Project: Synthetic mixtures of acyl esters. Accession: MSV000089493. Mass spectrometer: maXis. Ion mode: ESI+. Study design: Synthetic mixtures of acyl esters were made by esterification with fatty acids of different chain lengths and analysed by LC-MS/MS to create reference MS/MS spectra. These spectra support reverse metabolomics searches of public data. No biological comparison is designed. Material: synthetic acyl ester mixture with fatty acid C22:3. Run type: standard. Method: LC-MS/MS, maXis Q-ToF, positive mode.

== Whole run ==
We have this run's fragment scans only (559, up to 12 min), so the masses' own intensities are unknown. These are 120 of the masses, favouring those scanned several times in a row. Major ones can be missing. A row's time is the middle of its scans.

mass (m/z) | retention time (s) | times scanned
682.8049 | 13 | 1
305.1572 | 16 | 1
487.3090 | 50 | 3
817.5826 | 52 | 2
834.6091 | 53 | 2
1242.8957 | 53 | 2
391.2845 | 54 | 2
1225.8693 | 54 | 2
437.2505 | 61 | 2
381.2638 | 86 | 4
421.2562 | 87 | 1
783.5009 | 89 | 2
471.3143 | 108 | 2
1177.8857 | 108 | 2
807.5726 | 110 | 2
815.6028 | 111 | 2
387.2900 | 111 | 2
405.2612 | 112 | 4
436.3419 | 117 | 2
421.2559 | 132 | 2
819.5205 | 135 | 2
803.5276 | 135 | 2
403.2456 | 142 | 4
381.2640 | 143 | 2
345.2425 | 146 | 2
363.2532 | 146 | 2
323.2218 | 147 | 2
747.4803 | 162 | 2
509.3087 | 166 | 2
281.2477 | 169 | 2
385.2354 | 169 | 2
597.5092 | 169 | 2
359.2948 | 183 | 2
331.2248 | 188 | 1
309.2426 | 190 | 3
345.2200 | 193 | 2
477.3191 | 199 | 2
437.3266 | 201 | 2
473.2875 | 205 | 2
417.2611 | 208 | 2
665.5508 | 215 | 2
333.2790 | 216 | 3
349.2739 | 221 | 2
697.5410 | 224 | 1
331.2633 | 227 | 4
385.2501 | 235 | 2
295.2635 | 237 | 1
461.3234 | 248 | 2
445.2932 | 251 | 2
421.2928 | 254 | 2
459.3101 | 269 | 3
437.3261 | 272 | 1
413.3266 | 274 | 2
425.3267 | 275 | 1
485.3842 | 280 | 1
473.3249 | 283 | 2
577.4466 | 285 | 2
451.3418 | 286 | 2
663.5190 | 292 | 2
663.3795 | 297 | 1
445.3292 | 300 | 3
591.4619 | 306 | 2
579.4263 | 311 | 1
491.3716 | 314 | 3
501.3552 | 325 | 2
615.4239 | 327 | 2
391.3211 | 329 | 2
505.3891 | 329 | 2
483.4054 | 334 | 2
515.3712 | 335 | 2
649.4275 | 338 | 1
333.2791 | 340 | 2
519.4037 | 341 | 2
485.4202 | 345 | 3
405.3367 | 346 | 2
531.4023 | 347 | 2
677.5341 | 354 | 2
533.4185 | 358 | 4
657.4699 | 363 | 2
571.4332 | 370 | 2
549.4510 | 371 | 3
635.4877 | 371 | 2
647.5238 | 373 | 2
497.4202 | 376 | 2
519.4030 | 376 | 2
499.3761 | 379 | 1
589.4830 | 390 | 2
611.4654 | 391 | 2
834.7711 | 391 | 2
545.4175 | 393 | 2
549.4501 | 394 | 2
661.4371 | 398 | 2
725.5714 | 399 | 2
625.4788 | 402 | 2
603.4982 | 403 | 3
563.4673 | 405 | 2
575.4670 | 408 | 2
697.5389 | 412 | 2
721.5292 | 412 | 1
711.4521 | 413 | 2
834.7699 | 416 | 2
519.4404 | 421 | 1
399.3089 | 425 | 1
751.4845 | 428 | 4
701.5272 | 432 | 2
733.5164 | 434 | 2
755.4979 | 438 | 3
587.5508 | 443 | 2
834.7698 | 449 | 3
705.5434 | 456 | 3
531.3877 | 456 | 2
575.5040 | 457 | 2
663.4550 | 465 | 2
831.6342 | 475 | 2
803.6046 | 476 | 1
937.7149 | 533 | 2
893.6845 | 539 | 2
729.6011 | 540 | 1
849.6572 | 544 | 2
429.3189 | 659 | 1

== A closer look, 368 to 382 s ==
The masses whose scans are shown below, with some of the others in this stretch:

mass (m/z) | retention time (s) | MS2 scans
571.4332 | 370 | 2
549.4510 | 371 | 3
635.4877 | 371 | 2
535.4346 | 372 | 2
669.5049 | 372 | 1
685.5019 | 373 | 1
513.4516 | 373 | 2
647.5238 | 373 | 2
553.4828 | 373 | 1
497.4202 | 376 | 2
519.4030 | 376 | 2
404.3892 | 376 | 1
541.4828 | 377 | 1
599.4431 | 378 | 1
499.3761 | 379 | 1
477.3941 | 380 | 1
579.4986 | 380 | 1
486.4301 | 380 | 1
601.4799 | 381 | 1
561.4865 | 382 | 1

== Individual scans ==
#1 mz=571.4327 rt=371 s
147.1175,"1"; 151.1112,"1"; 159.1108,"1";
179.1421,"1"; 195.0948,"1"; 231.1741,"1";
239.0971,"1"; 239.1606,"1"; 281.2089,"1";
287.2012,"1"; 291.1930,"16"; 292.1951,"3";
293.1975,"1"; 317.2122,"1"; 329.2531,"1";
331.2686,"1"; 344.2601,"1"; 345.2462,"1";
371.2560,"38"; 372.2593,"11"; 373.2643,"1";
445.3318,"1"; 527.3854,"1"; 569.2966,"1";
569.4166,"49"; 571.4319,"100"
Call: Tentative composition C34H60NaO5+. Another ion of the same compound would help confirm this.

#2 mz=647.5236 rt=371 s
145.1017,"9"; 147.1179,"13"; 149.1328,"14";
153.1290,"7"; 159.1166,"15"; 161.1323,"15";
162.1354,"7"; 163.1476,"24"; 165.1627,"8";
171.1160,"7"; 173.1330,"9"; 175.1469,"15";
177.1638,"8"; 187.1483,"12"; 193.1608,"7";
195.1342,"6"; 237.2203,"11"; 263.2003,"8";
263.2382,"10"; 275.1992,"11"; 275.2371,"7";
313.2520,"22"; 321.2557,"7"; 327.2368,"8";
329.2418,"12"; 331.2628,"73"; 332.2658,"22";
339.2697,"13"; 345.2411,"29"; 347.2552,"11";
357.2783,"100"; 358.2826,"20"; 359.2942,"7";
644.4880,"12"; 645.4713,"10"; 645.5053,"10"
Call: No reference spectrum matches. No formula scored well.

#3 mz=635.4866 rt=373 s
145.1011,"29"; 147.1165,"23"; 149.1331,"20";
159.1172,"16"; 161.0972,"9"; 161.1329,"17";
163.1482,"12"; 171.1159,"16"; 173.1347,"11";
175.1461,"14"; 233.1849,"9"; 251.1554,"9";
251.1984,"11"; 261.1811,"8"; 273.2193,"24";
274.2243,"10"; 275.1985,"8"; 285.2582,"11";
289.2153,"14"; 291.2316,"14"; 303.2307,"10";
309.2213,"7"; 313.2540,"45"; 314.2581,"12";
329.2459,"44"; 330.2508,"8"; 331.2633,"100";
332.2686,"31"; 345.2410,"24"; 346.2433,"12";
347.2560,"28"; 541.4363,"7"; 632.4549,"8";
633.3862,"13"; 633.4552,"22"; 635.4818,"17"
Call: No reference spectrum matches. No formula scored well.

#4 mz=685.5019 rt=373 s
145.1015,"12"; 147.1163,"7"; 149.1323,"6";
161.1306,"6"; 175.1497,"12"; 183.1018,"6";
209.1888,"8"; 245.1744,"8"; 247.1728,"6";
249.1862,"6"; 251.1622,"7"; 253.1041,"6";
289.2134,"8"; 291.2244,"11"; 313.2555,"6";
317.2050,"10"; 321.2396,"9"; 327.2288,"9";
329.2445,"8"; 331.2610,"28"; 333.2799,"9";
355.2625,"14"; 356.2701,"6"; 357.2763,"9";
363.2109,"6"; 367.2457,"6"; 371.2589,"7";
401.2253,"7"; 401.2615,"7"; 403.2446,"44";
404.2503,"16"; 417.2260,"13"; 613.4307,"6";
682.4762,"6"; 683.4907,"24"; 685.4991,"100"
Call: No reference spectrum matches. No formula scored well.

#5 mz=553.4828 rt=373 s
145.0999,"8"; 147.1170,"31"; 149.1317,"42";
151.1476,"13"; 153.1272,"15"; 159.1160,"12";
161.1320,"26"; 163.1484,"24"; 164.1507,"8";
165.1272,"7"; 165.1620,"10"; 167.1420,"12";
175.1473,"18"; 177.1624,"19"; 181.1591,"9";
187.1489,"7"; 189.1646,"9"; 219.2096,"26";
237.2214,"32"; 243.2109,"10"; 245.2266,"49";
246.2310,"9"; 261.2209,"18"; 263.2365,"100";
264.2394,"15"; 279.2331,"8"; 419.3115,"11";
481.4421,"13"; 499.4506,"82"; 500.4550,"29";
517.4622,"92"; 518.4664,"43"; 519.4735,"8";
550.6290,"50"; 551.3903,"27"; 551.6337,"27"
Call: Likely formula C34H64O5 ([M+H]+, ion C34H65O5+). Estimated probability 0.90.
Annotated peaks:
  151.1476 C11H19+
  153.1272 C10H17O+
  165.1272 C11H17O+
  167.1420 C11H19O+
  175.1473 C13H19+
  181.1591 C12H21O+
  187.1489 C14H19+
  219.2096 C16H27+
  237.2214 C16H29O+
  243.2109 C18H27+
  245.2266 C18H29+
  261.2209 C18H29O+
  263.2365 C18H31O+
  499.4506 C34H59O2+ loss of 3 H2O
  517.4622 C34H61O3+ loss of 2 H2O

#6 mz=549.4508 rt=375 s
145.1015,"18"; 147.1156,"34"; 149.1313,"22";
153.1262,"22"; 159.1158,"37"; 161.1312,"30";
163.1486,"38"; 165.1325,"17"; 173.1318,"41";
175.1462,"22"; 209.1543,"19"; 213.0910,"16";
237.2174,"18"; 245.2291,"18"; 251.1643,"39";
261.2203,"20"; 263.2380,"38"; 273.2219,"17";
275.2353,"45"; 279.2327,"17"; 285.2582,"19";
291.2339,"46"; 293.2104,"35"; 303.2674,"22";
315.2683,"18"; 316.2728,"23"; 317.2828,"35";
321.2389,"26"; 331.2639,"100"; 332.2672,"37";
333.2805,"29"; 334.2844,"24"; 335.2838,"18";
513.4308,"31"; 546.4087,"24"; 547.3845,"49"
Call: Tentative composition C34H61O5+. A better scan would help confirm this.

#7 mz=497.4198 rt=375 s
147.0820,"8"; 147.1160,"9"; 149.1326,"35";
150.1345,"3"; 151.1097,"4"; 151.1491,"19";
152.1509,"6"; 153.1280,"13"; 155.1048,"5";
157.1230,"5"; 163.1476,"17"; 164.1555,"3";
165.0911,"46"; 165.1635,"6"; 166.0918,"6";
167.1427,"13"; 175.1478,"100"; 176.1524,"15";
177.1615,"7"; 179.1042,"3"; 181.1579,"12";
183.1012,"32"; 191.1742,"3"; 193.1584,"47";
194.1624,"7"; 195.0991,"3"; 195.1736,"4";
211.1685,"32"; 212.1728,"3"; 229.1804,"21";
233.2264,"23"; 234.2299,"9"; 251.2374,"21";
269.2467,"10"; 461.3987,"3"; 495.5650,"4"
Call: Tentative composition C30H57O5+. A better scan would help confirm this. Estimated probability 0.77.
Annotated peaks:
  153.1280 C10H17O+
  157.1230 C9H17O2+
  165.0911 C10H13O2+
  165.1635 C12H21+
  167.1427 C11H19O+
  175.1478 C13H19+
  181.1579 C12H21O+
  183.1012 C10H15O3+
  193.1584 C13H21O+
  195.1736 C13H23O+
  211.1685 C13H23O2+
  229.1804 C13H25O3+
  233.2264 C17H29+
  251.2374 C17H31O+
  269.2467 C17H33O2+

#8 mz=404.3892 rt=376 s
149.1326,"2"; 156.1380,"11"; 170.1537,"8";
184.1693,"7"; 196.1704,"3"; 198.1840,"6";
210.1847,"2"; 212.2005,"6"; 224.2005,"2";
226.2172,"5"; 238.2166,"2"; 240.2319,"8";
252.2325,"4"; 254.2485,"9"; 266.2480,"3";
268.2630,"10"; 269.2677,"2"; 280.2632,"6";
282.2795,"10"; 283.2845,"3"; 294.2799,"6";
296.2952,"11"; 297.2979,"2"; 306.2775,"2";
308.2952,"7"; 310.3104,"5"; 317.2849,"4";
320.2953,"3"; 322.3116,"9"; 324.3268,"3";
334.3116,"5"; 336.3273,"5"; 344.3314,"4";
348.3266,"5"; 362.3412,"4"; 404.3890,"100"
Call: Tentatively N-nonyloctadeca-9,12,15-trienamide, CCC=CCC=CCC=CCCCCCCCC(=O)NCCCCCCCCC or a related isomer (C27H49NO, [M+H]+). Estimated probability 0.52.
Candidates for C27H49NO [M+H]+, with the chance of each:
  N-nonyloctadeca-9,12,15-trienamide, CCC=CCC=CCC=CCCCCCCCC(=O)NCCCCCCCCC 0.09
  CCCCCC=CCC=CCC=CCCCCCCCCC(=O)NCCCCC (in silico) 0.08
  something else 0.83
Annotated peaks:
  156.1380 C9H18NO+
  170.1537 C10H20NO+
  184.1693 C11H22NO+
  210.1847 C13H24NO+ loss of C14H26
  212.2005 C13H26NO+ loss of C14H24
  224.2005 C14H26NO+ loss of C13H24
  226.2172 C14H28NO+ loss of C13H22
  238.2166 C15H28NO+ loss of C12H22
  240.2319 C15H30NO+ loss of C12H20
  252.2325 C16H30NO+ loss of C11H20
  254.2485 C16H32NO+ loss of C11H18
  266.2480 C17H32NO+ loss of C10H18
  268.2630 C17H34NO+ loss of C10H16
  280.2632 C18H34NO+ loss of C9H16
  282.2795 C18H36NO+ loss of C9H14
  296.2952 C19H38NO+ loss of C8H12
  308.2952 C20H38NO+ loss of C7H12
  310.3104 C20H40NO+ loss of C7H10
  320.2953 C21H38NO+ loss of C6H12
  344.3314 C24H42N+ loss of C3H8O
  348.3266 C23H42NO+ loss of C4H8
  362.3412 C24H44NO+ loss of C3H6
  404.3890 C27H50NO+ precursor

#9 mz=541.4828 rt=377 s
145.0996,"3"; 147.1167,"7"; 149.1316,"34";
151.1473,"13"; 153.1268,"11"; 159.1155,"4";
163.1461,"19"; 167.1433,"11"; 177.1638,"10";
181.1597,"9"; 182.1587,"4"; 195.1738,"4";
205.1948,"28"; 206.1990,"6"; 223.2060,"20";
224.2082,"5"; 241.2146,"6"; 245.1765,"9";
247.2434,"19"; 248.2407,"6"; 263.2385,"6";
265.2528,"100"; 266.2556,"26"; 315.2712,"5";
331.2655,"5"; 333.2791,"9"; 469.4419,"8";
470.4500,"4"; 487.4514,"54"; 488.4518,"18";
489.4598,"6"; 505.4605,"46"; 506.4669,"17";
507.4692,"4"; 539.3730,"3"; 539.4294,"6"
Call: Likely formula C33H64O5 ([M+H]+, ion C33H65O5+). Estimated probability 0.98.
Annotated peaks:
  151.1473 C11H19+
  153.1268 C10H17O+
  167.1433 C11H19O+
  177.1638 C13H21+
  195.1738 C13H23O+
  205.1948 C15H25+
  223.2060 C15H27O+
  265.2528 C18H33O+
  487.4514 C33H59O2+ loss of 3 H2O
  505.4605 C33H61O3+ loss of 2 H2O

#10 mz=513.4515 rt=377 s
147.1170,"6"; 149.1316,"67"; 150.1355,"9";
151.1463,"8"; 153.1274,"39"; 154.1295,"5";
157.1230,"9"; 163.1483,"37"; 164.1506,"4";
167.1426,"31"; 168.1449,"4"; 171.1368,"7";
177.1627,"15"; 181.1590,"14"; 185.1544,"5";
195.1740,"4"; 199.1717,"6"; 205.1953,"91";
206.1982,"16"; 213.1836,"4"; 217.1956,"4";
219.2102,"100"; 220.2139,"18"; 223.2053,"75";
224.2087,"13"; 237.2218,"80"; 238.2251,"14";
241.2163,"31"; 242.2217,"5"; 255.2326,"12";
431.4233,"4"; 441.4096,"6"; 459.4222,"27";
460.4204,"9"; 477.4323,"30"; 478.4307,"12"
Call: Tentative composition C31H61O5+. Estimated probability 0.69.
Annotated peaks:
  153.1274 C10H17O+
  157.1230 C9H17O2+
  167.1426 C11H19O+
  171.1368 C10H19O2+
  177.1627 C13H21+
  181.1590 C12H21O+
  195.1740 C13H23O+
  205.1953 C15H25+
  217.1956 C16H25+
  219.2102 C16H27+
  223.2053 C15H27O+
  237.2218 C16H29O+
  241.2163 C15H29O2+
  431.4233 C30H55O+
  441.4096 C31H53O+

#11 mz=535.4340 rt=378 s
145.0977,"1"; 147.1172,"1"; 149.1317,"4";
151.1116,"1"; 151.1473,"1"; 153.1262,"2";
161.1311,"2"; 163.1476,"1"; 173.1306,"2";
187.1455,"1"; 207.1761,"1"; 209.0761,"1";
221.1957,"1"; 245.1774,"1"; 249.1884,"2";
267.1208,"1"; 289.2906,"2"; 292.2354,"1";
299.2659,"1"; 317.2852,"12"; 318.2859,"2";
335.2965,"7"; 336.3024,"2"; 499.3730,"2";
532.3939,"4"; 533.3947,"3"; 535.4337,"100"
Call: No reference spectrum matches. No formula scored well. Small ions: 151.1116 C10H15O+.

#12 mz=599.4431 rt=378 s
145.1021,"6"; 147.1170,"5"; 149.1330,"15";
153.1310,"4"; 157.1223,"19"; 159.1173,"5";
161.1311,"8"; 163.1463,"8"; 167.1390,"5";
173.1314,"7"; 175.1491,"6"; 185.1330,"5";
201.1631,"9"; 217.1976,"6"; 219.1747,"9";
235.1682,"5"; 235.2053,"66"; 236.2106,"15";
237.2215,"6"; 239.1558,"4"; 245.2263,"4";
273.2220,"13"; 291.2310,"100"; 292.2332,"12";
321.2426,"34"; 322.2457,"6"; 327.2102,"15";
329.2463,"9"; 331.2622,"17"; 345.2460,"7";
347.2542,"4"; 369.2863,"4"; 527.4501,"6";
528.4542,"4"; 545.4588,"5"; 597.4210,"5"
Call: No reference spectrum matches. No formula scored well. Small ions: 157.1223 C9H17O2+.

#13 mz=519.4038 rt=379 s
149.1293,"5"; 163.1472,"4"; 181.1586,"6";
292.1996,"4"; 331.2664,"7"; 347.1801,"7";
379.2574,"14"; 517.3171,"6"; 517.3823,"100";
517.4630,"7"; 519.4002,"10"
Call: Tentative composition C30H56NaO5+. Another ion of the same compound would help confirm this.

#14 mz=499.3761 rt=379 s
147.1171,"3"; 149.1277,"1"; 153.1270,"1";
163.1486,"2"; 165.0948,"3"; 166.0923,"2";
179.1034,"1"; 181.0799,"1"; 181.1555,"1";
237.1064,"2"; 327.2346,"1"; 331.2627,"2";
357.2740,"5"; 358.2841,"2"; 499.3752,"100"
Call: Tentative composition C30H52NaO4+.

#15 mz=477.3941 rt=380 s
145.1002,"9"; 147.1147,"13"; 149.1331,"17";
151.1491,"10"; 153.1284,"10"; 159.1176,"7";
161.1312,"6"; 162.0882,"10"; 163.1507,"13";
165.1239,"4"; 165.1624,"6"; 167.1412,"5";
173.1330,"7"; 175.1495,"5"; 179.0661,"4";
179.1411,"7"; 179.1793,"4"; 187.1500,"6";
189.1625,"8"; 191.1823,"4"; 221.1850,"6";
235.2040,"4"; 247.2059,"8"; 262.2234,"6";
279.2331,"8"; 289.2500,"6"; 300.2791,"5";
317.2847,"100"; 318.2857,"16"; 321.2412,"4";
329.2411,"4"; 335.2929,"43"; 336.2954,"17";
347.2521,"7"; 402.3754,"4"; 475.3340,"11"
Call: Likely 3-hydroxy octanoic acid-C22:3, CCC=CCC=CCC=CCCCCCCCCCCCC(=O)OC(CCCCC)CC(=O)O or a close isomer (C30H52O4, [M+H]+).

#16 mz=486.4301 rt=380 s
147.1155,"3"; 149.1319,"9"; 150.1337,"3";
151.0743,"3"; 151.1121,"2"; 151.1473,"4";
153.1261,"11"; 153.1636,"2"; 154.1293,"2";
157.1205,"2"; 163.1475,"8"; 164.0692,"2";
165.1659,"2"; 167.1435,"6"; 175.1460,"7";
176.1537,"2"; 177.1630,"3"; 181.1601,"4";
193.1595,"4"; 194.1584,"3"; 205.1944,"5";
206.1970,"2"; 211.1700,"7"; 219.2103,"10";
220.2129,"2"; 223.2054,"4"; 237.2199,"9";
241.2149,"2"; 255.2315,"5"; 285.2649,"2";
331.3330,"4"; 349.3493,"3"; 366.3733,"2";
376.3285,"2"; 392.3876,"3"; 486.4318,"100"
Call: Tentative composition C32H56NO2+. A better scan would help confirm this.

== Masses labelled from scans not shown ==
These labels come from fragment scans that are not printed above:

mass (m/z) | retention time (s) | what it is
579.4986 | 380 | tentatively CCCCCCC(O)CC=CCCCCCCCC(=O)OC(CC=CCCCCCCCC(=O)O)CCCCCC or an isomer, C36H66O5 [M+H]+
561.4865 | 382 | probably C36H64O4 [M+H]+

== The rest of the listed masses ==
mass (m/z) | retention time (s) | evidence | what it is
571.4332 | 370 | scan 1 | tentatively C34H60NaO5+
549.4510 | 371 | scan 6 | tentatively C34H61O5+
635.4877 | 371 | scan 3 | not assigned
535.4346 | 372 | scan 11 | not assigned
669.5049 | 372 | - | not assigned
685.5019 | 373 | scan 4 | not assigned
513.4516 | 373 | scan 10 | tentatively C31H61O5+
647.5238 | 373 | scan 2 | not assigned
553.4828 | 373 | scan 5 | probably C34H64O5 [M+H]+
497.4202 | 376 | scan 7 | tentatively C30H57O5+
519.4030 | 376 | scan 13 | tentatively C30H56NaO5+
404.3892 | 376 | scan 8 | tentatively N-nonyloctadeca-9,12,15-trienamide or an isomer, C27H49NO [M+H]+
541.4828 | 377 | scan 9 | probably C33H64O5 [M+H]+
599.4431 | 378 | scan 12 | not assigned
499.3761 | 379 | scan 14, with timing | probably [M+Na]+ of the molecule that gives 477.3941 (likely 3-hydroxy octanoic acid-C22:3 or an isomer)
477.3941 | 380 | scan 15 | likely 3-hydroxy octanoic acid-C22:3 or an isomer, C30H52O4 [M+H]+
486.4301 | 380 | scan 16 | tentatively C32H56NO2+
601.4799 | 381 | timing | probably [M+Na]+ of the molecule that gives 579.4986 (C36H66O5)

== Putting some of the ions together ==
- At 380 s, 2 masses probably come from one molecule, likely 3-hydroxy octanoic acid-C22:3 or an isomer (C30H52O4): 477.3941 [M+H]+ and 499.3761 [M+Na]+.
- At 380 s, 2 masses probably come from one molecule, tentatively CCCCCCC(O)CC=CCCCCCCCC(=O)OC(CC=CCCCCCCCC(=O)O)CCCCCC or an isomer (C36H66O5): 579.4986 [M+H]+ and 601.4799 [M+Na]+.